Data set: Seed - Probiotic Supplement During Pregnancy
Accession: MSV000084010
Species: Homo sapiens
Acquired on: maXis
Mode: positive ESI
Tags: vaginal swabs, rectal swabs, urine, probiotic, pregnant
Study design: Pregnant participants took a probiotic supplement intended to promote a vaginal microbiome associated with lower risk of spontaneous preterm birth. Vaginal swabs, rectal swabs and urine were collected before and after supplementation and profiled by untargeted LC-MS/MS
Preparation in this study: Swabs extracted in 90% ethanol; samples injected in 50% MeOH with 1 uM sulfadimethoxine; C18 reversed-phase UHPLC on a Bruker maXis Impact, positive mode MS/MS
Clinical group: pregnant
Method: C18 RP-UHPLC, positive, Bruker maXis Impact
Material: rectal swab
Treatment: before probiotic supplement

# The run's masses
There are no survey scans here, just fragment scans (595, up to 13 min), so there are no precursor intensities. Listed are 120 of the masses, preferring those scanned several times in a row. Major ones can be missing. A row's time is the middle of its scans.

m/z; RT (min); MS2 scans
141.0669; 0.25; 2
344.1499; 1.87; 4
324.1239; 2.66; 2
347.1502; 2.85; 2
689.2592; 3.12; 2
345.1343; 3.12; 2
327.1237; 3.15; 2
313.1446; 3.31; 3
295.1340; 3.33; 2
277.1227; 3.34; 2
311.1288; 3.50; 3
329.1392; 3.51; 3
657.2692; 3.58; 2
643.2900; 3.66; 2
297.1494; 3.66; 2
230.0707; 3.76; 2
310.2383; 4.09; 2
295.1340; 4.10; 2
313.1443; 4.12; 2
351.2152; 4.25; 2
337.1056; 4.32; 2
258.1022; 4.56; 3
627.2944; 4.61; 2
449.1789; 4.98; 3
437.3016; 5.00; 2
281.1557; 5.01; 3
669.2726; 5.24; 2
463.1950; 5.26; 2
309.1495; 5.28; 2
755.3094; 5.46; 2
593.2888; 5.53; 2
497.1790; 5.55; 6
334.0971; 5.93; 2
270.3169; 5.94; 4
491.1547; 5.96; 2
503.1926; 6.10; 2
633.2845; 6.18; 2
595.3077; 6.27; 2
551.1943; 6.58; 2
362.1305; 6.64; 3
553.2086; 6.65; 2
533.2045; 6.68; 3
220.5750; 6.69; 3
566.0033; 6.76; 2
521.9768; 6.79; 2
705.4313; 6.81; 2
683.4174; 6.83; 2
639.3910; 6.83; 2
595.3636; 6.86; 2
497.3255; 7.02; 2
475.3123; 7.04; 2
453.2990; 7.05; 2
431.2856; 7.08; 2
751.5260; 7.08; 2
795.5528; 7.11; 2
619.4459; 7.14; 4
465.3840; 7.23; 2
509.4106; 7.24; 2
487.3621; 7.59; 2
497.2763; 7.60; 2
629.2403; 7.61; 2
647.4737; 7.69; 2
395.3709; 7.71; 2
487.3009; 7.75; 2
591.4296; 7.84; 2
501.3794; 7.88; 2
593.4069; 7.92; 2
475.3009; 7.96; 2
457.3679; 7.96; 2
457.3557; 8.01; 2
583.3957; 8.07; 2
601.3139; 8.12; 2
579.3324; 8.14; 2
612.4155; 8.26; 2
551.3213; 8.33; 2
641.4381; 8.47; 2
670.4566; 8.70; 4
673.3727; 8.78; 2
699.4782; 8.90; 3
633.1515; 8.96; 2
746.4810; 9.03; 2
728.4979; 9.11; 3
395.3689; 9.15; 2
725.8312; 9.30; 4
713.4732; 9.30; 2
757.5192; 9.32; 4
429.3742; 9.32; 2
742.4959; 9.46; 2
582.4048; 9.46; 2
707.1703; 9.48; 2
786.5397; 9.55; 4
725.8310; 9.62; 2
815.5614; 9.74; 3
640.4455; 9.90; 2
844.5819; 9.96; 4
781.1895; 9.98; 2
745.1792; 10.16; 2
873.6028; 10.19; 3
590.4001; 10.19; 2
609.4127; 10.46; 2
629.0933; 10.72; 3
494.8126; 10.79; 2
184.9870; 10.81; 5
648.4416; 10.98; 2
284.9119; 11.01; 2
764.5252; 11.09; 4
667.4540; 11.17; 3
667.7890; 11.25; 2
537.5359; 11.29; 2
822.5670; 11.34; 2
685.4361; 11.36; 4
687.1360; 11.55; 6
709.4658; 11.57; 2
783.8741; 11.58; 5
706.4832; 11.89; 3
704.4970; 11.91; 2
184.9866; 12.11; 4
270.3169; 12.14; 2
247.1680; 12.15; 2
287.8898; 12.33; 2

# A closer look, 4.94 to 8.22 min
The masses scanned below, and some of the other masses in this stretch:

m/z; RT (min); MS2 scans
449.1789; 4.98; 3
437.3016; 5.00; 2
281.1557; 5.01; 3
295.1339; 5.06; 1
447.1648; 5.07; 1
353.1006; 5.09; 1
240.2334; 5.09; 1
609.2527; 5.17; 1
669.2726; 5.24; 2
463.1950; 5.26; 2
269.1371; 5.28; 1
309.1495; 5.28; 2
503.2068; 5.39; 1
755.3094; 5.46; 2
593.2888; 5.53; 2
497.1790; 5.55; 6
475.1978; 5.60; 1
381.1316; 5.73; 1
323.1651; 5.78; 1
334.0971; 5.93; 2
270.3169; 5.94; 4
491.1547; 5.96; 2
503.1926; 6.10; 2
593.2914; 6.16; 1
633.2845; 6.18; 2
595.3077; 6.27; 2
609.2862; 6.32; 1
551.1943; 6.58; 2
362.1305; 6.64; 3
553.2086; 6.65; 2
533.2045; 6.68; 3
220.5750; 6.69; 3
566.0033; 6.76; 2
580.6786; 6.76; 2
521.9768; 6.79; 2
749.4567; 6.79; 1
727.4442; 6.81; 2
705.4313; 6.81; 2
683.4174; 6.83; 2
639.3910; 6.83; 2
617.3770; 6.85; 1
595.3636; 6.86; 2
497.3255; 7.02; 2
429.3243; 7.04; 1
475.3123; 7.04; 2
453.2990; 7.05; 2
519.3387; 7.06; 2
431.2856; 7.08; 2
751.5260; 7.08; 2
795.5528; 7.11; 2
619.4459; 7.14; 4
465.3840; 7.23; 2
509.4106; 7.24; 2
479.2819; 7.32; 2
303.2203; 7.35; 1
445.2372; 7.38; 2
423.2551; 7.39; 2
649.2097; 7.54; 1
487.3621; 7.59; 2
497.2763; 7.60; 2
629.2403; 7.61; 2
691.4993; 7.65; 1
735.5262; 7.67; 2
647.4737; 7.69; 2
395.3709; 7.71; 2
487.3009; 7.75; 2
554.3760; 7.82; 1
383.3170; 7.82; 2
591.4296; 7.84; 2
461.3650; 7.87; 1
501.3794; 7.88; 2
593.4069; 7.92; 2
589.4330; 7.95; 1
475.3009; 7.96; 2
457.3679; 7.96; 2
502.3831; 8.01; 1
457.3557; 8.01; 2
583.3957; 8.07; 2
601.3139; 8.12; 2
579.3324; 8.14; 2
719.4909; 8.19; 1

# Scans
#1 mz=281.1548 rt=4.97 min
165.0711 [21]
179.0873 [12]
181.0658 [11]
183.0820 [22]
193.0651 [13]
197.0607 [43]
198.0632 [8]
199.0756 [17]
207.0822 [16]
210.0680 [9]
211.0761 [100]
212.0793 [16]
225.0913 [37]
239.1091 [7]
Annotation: Ion C19H21O2+, likely [M+H]+ of C19H20O2; structure open. A better scan would help confirm this.
Fragment ions:
- 239.1091 = C16H15O2+ loss of C3H6
- 225.0913 = C15H13O2+ loss of C4H8
- 211.0761 = C14H11O2+ loss of C5H10
- 207.0822 = C15H11O+ loss of C4H10O
- 199.0756 = C13H11O2+ loss of C6H10
- 197.0607 = C13H9O2+ loss of C6H12
- 193.0651 = C14H9O+ loss of C5H12O
- 183.0820 = C13H11O+ loss of C6H10O
- 181.0658 = C13H9O+
- 179.0873 = C14H11+
- 165.0711 = C13H9+

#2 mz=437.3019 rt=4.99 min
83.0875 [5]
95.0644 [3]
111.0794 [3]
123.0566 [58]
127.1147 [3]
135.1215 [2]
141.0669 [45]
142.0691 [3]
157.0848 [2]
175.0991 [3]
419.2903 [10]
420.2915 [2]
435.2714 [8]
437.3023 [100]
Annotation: Ion C24H41N2O5+, likely [M+H]+ of C24H40N2O5; structure open. A better scan would help confirm this.
Fragment ions:
- 437.3023 = C24H41N2O5+ precursor
- 419.2903 = C24H39N2O4+ loss of H2O
- 141.0669 = C6H9N2O2+
- 123.0566 = C6H7N2O+
- 111.0794 = C7H11O+
- 83.0875 = C6H11+

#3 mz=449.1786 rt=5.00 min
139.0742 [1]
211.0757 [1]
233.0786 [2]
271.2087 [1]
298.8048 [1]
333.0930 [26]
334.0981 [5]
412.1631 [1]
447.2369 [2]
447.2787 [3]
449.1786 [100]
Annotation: Ion formula probably C21H30NaO9+. A better scan would help confirm this.
Fragment ions:
- 449.1786 = C21H30NaO9+ precursor
- 333.0930 = C15H18NaO7+

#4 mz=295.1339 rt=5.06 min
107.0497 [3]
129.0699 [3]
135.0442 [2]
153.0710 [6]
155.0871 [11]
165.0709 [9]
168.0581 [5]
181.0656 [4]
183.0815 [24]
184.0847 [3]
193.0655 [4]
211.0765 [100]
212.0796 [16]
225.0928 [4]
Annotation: Ion formula probably C19H19O3+.
Fragment ions:
- 225.0928 = C15H13O2+ loss of C4H6O
- 211.0765 = C14H11O2+ loss of C5H8O
- 183.0815 = C13H11O+
- 181.0656 = C13H9O+
- 165.0709 = C13H9+
- 155.0871 = C12H11+
- 153.0710 = C12H9+

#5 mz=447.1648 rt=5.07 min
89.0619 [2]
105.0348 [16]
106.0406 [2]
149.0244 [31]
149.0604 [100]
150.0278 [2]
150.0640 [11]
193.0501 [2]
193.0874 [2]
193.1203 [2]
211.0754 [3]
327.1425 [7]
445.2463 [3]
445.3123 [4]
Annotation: Ion formula probably C23H27O9+. A better scan would help confirm this.
Fragment ions:
- 327.1425 = C16H23O7+
- 149.0604 = C9H9O2+
- 149.0244 = C8H5O3+
- 105.0348 = C7H5O+
Structure candidates for C23H26O9 [M+H]+, most likely first:
- O=C(OCCOCCOCCOCCOC(=O)c1ccccc1C(=O)O)c1ccccc1 (in silico): 0.09
- O=C(OCCOCCOC(=O)c1ccccc1C(=O)OCCOCCO)c1ccccc1 (in silico): 0.05
- not listed: 0.86

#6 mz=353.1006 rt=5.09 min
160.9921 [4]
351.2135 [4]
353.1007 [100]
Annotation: Ion formula probably C18H18NaO6+. A better scan would help confirm this.

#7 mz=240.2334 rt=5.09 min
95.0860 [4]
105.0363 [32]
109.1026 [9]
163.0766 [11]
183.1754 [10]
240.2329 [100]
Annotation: Ion formula C15H30NO+; adduct and structure open. A better scan would help confirm this.

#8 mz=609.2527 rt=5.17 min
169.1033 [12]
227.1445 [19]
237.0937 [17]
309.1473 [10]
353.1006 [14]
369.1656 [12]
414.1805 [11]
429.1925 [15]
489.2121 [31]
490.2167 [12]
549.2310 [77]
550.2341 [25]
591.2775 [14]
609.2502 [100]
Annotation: Ion C28H42NaO13+, likely [M+Na]+ of C28H42O13; structure open. A better scan would help confirm this.
Fragment ions:
- 609.2502 = C28H42NaO13+ precursor
- 549.2310 = C26H38NaO11+ loss of C2H4O2
- 429.1925 = C22H30NaO7+
- 369.1656 = C20H26NaO5+
- 237.0937 = C16H13O2+
- 227.1445 = C16H19O+
- 169.1033 = C13H13+

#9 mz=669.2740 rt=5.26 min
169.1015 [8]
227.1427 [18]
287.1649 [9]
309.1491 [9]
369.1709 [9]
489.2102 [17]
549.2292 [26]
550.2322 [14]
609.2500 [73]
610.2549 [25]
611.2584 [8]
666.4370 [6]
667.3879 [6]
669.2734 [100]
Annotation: Ion C30H46NaO15+, likely [M+Na]+ of C30H46O15; structure open. A better scan would help confirm this.
Fragment ions:
- 669.2734 = C30H46NaO15+ precursor
- 609.2500 = C28H42NaO13+ loss of C2H4O2
- 489.2102 = C24H34NaO9+
- 369.1709 = C20H26NaO5+
- 169.1015 = C13H13+

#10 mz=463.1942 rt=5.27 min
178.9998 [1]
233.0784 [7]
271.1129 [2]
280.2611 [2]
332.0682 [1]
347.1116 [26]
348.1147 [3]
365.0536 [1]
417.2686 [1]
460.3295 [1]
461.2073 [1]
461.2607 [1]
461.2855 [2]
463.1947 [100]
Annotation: Ion C22H32NaO9+, likely [M+Na]+ of C22H32O9; structure open.
Fragment ions:
- 463.1947 = C22H32NaO9+ precursor
- 347.1116 = C16H20NaO7+
- 271.1129 = C11H20NaO6+
- 233.0784 = C11H14NaO4+

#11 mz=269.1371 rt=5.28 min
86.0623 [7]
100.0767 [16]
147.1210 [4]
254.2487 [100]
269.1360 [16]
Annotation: Ion formula probably C14H21O5+. A better scan would help confirm this. Some main peaks are unassigned, so the spectrum may be mixed.

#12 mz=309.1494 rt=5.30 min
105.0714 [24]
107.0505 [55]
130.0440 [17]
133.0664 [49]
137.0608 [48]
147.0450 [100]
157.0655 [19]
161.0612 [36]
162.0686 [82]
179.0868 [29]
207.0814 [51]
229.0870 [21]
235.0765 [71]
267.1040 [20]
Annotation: Ion formula probably C20H21O3+.
Fragment ions:
- 267.1040 = C17H15O3+ loss of C3H6
- 235.0765 = C16H11O2+ loss of C4H10O
- 229.0870 = C14H13O3+ loss of C6H8
- 207.0814 = C15H11O+
- 179.0868 = C14H11+
- 161.0612 = C10H9O2+
- 157.0655 = C11H9O+
- 147.0450 = C9H7O2+
- 137.0608 = C8H9O2+
- 133.0664 = C9H9O+
- 107.0505 = C7H7O+
- 105.0714 = C8H9+

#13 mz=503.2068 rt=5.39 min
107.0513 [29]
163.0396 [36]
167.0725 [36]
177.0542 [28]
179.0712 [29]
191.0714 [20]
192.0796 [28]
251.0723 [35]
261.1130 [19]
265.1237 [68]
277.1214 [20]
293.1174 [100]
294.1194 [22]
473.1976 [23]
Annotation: Ion C30H31O7+, likely [M+H]+ of C30H30O7; structure open.
Fragment ions:
- 473.1976 = C29H29O6+ loss of CH2O
- 293.1174 = C19H17O3+
- 277.1214 = C19H17O2+
- 265.1237 = C18H17O2+
- 261.1130 = C15H17O4+
- 251.0723 = C16H11O3+
- 191.0714 = C11H11O3+
- 179.0712 = C10H11O3+
- 177.0542 = C10H9O3+
- 167.0725 = C9H11O3+
- 163.0396 = C9H7O3+

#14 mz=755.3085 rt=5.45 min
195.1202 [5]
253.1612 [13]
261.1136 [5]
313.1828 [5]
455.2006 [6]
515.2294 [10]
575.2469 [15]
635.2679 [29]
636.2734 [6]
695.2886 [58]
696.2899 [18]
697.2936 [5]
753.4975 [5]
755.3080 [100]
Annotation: Losses from the precursor: C2H4O2 to 695.2886, C6H12O6 to 575.2469. Tentative formulas, best first: C43H47O12+ 0.20. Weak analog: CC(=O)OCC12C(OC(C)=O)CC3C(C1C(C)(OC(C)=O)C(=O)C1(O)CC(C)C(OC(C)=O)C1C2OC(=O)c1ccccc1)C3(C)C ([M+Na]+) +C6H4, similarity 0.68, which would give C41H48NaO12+.

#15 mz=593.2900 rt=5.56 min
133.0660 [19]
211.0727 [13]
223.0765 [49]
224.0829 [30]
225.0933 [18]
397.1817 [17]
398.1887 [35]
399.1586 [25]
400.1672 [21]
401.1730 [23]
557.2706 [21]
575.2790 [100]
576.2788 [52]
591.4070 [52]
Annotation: Losses from the precursor: H2O to 575.2790, 2 H2O to 557.2706.

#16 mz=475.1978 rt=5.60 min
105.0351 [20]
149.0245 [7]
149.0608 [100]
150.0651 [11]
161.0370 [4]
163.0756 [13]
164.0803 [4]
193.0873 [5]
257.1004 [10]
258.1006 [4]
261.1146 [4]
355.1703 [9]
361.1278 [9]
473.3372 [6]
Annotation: Ion C25H31O9+, likely [M+H]+ of C25H30O9; structure open. Class: Benzene and substituted derivatives. Another ion of the same compound would help confirm this.
Fragment ions:
- 361.1278 = C19H21O7+
- 261.1146 = C15H17O4+
- 257.1004 = C12H17O6+
- 193.0873 = C11H13O3+
- 163.0756 = C10H11O2+
- 149.0608 = C9H9O2+
- 149.0245 = C8H5O3+
- 105.0351 = C7H5O+

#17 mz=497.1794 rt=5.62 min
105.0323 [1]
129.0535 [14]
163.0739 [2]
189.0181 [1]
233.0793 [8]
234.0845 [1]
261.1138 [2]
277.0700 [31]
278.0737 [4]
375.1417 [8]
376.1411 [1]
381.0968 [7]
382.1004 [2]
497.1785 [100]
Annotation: Comes out with scan 16, and the two masses fit one molecule, C25H30O9, as [M+H]+ there and [M+Na]+ here. That would make the ion C25H30NaO9+.
Fragment ions:
- 497.1785 = C25H30NaO9+ precursor
- 381.0968 = C19H18NaO7+
- 261.1138 = C15H17O4+

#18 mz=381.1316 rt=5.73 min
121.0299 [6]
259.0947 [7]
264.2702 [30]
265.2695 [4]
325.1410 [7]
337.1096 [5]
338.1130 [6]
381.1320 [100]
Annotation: Ion formula probably C20H22NaO6+. A better scan would help confirm this.

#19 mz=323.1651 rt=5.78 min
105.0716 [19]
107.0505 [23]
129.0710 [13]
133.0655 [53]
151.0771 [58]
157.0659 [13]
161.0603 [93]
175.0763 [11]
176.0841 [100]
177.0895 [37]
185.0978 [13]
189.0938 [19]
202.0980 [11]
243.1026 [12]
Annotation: Ion formula probably C21H23O3+. A better scan would help confirm this.
Fragment ions:
- 243.1026 = C15H15O3+ loss of C6H8
- 185.0978 = C13H13O+
- 175.0763 = C11H11O2+
- 161.0603 = C10H9O2+
- 157.0659 = C11H9O+
- 151.0771 = C9H11O2+
- 133.0655 = C9H9O+
- 129.0710 = C10H9+
- 107.0505 = C7H7O+
- 105.0716 = C8H9+

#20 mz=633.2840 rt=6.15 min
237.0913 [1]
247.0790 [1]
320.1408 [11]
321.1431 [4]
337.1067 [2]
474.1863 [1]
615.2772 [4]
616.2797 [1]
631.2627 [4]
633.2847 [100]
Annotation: Losses from the precursor: H2O to 615.2772. Tentative formulas, best first: C35H41N2O9+ 0.14; C38H42NaO7+ 0.12.

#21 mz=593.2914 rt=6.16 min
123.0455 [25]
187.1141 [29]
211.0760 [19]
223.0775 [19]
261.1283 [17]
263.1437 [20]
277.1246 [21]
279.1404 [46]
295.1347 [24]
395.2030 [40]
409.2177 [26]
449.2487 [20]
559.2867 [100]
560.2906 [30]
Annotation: Tentative formulas, best first: C38H41O6+ 0.59. Under C38H41O6+: fragment formulas: 449.2487 C32H33O2+, 409.2177 C29H29O2+, 395.2030 C28H27O2+, 295.1347 C19H19O3+, 279.1404 C19H19O2+, 277.1246 C19H17O2+, 263.1437 C19H19O+, 261.1283 C19H17O+, 223.0775 C15H11O2+, 211.0760 C14H11O2+, 187.1141 C13H15O+, 123.0455 C7H7O2+.

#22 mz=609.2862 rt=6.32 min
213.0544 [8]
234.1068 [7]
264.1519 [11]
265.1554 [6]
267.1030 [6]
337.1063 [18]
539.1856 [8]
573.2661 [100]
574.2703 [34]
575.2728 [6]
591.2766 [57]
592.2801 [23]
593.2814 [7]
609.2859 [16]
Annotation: Losses from the precursor: H2O to 591.2766, 2 H2O to 573.2661. Tentative formulas, best first: C26H45N2O14+ 0.36.

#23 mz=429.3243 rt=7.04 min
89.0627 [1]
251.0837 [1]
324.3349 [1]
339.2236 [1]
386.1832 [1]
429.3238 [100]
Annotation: Ion formula probably C24H45O6+. A better scan would help confirm this.

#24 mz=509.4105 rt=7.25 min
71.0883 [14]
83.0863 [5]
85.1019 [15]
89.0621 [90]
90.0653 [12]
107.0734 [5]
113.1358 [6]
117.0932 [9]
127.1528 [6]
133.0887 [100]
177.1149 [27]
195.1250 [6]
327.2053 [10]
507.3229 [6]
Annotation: Ion formula C27H57O8+; adduct and structure open. A better scan would help confirm this. Some main peaks are unassigned, so the spectrum may be mixed.

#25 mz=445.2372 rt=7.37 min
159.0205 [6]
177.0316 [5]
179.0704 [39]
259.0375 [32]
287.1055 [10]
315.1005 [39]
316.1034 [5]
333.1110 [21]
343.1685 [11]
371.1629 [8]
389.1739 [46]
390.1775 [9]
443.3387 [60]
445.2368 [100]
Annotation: Ion formula probably C20H39NaO7P+. A better scan would help confirm this.
Fragment ions:
- 445.2368 = C20H39NaO7P+ precursor
- 389.1739 = C16H31NaO7P+ loss of C4H8
- 371.1629 = C16H29NaO6P+ loss of C4H10O
- 333.1110 = C12H23NaO7P+
- 315.1005 = C12H21NaO6P+
- 287.1055 = C11H21NaO5P+
- 259.0375 = C8H13NaO6P+
- 179.0704 = C10H11O3+

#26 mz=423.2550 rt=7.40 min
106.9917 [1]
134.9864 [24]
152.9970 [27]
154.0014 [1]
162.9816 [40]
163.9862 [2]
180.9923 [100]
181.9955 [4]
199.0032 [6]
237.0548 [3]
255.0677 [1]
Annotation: Ion formula probably C20H40O7P+. A better scan would help confirm this. Some main peaks are unassigned, so the spectrum may be mixed.

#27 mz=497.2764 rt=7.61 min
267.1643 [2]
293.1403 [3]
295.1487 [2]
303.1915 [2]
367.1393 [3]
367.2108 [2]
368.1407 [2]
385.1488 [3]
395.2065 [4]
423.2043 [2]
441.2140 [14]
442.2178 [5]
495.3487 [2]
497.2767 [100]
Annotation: Ion formula C28H43NaO4P+; adduct and structure open. Another ion of the same compound would help confirm this.

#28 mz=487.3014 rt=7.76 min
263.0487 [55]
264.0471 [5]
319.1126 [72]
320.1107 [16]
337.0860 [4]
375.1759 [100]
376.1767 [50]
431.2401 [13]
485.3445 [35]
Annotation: Tentatively CC(C)(C)c1cc2c(c(C(C)(C)C)c1)OP(=O)(O)Oc1c(cc(C(C)(C)C)cc1C(C)(C)C)C2 (C29H43O4P, [M+H]+). Class: Organic phosphoric acids and derivatives.
Fragment ions:
- 431.2401 = C25H36O4P+ loss of C4H8
- 375.1759 = C21H28O4P+
- 319.1126 = C17H20O4P+
Structure candidates for C29H43O4P [M+H]+, most likely first:
- CC(C)(C)c1cc2c(c(C(C)(C)C)c1)OP(=O)(O)Oc1c(cc(C(C)(C)C)cc1C(C)(C)C)C2: 0.57
- not listed: 0.43

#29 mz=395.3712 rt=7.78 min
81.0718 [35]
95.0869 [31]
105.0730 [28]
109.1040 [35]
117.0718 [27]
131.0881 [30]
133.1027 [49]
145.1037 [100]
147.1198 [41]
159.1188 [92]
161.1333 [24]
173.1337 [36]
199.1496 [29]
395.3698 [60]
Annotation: Ion C29H47+, likely [M+H-2H2O]+ of C29H50O2; structure open.
Fragment ions:
- 395.3698 = C29H47+ precursor
- 199.1496 = C15H19+
- 173.1337 = C13H17+
- 161.1333 = C12H17+
- 159.1188 = C12H15+
- 133.1027 = C10H13+
- 117.0718 = C9H9+
- 95.0869 = C7H11+
- 81.0718 = C6H9+

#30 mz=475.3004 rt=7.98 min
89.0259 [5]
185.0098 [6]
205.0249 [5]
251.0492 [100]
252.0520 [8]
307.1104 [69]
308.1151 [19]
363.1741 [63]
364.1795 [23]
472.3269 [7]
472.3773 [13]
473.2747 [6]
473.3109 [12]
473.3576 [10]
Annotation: Ion C28H44O4P+, likely [M+H]+ of C28H43O4P; structure open. Class: Organic phosphoric acids and derivatives.
Fragment ions:
- 363.1741 = C20H28O4P+
- 307.1104 = C16H20O4P+

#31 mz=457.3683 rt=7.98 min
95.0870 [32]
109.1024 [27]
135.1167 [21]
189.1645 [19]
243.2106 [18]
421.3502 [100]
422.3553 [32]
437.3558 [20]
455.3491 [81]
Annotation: Ion formula probably C30H49O3+.
Fragment ions:
- 421.3502 = C30H45O+ loss of 2 H2O
- 243.2106 = C18H27+
- 189.1645 = C14H21+
- 135.1167 = C10H15+
- 109.1024 = C8H13+
- 95.0870 = C7H11+
Structure candidates for C30H48O3 [M+H]+, most likely first:
- CC1=CC(=O)C2(C)C(O)CC3(C)C(CCC4C5(C)CCC(O)C(C)(C)C5CCC43C)C2C1C: 0.14
- CC(C)=CC(C)=C(C)C1C2CCC3C4(C)CCC(O)C(C)(C)C4CCC3(C)C23COC1(O)C3: 0.03
- not listed: 0.83

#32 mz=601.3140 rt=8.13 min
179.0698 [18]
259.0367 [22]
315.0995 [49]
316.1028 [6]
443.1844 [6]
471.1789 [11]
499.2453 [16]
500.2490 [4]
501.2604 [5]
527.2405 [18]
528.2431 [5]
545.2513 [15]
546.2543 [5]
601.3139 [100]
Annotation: Ion C28H51NaO10P+, likely [M+Na]+ of C28H51O10P; structure open. A better scan would help confirm this.
Fragment ions:
- 601.3139 = C28H51NaO10P+ precursor
- 545.2513 = C24H43NaO10P+ loss of C4H8
- 527.2405 = C24H41NaO9P+ loss of C4H10O
- 471.1789 = C20H33NaO9P+

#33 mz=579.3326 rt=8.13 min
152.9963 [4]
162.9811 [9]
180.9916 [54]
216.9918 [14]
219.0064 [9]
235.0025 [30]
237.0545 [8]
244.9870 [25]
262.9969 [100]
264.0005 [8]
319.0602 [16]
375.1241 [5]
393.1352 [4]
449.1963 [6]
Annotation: Comes out with scan 32, and together they fit one molecule, C28H51O10P, as [M+Na]+ there and [M+H]+ here. The ion is then C28H52O10P+.

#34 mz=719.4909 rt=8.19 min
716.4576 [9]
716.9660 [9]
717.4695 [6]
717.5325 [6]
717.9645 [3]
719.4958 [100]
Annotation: Ion formula probably C36H72NaO12+.

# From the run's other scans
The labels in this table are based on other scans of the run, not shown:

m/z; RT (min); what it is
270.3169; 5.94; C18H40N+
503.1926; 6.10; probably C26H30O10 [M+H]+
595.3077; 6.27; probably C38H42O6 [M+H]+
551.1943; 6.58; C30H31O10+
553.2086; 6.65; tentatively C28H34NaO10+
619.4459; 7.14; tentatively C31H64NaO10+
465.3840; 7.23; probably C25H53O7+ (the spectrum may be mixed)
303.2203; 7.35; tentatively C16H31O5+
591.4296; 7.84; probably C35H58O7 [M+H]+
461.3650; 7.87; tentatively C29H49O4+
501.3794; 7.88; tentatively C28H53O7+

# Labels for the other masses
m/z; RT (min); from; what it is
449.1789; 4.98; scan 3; tentatively C21H30NaO9+
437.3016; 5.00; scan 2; probably C24H40N2O5 [M+H]+
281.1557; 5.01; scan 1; probably C19H20O2 [M+H]+
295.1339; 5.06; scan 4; tentatively C19H19O3+
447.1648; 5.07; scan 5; tentatively C23H27O9+
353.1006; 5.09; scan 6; tentatively C18H18NaO6+
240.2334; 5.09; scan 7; probably C15H30NO+
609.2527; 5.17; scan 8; probably C28H42O13 [M+Na]+
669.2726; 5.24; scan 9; probably C30H46O15 [M+Na]+
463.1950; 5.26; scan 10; probably C22H32O9 [M+Na]+
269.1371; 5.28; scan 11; tentatively C14H21O5+ (the spectrum may be mixed)
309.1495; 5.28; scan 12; tentatively C20H21O3+
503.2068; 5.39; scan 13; probably C30H30O7 [M+H]+
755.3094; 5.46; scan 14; unlabelled
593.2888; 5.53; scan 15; unlabelled
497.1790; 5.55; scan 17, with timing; probably [M+Na]+ of the molecule that gives 475.1978 (C25H30O9)
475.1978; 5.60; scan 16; probably C25H30O9 [M+H]+
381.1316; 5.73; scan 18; tentatively C20H22NaO6+
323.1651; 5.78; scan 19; tentatively C21H23O3+
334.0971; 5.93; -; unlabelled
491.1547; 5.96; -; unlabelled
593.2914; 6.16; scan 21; unlabelled
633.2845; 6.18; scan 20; unlabelled
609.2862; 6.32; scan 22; unlabelled
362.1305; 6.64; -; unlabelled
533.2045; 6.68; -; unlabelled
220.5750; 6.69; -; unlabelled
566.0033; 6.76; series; likely an ethoxylated polymer, one of a series 44.026 Da apart in neutral mass
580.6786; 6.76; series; likely an ethoxylated polymer, one of a series 44.026 Da apart in neutral mass
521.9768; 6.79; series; likely an ethoxylated polymer, one of a series 44.026 Da apart in neutral mass
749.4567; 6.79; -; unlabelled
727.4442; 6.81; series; likely an ethoxylated polymer, one of a series 44.026 Da apart in neutral mass
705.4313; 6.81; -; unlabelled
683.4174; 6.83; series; likely an ethoxylated polymer, one of a series 44.026 Da apart in neutral mass
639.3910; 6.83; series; likely an ethoxylated polymer, one of a series 44.026 Da apart in neutral mass
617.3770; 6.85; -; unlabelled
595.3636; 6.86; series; likely an ethoxylated polymer, one of a series 44.026 Da apart in neutral mass
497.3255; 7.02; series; likely an ethoxylated polymer, one of a series 44.026 Da apart in neutral mass
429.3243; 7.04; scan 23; tentatively C24H45O6+, in a PEG-type series, so probably a contaminant
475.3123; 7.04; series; likely an ethoxylated polymer, one of a series 44.026 Da apart in neutral mass
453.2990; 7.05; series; likely an ethoxylated polymer, one of a series 44.026 Da apart in neutral mass
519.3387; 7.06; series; likely an ethoxylated polymer, one of a series 44.026 Da apart in neutral mass
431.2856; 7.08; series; likely an ethoxylated polymer, one of a series 44.026 Da apart in neutral mass
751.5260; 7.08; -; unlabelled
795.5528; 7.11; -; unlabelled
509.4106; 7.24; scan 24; probably C27H57O8+ (the spectrum may be mixed)
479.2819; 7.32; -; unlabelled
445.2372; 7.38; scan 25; tentatively C20H39NaO7P+
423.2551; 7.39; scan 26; tentatively C20H40O7P+ (the spectrum may be mixed)
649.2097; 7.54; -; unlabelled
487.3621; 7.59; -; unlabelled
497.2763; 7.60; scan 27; probably C28H43NaO4P+
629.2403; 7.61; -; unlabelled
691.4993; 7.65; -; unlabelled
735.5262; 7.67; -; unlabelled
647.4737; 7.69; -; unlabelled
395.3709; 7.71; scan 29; probably C29H50O2 [M+H-2H2O]+
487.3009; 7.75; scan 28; tentatively CC(C)(C)c1cc2c(c(C(C)(C)C)c1)OP(=O)(O)Oc1c(cc(C(C)(C)C)cc1C(C)(C)C)C2, C29H43O4P [M+H]+, usually a lab contaminant
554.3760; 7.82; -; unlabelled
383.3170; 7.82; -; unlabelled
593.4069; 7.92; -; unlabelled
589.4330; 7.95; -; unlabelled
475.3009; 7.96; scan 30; probably C28H43O4P [M+H]+
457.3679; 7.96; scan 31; tentatively C30H49O3+
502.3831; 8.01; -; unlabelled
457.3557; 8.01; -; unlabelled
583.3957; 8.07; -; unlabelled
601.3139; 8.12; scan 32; probably C28H51O10P [M+Na]+
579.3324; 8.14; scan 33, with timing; probably [M+H]+ of the molecule that gives 601.3139 (C28H51O10P)
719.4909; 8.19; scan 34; tentatively C36H72NaO12+

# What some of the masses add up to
- At 5.60 min, 2 masses probably come from one molecule, C25H30O9: 475.1978 [M+H]+ and 497.1790 [M+Na]+.
- At 8.12 min, 2 masses probably come from one molecule, C28H51O10P: 601.3139 [M+Na]+ and 579.3324 [M+H]+.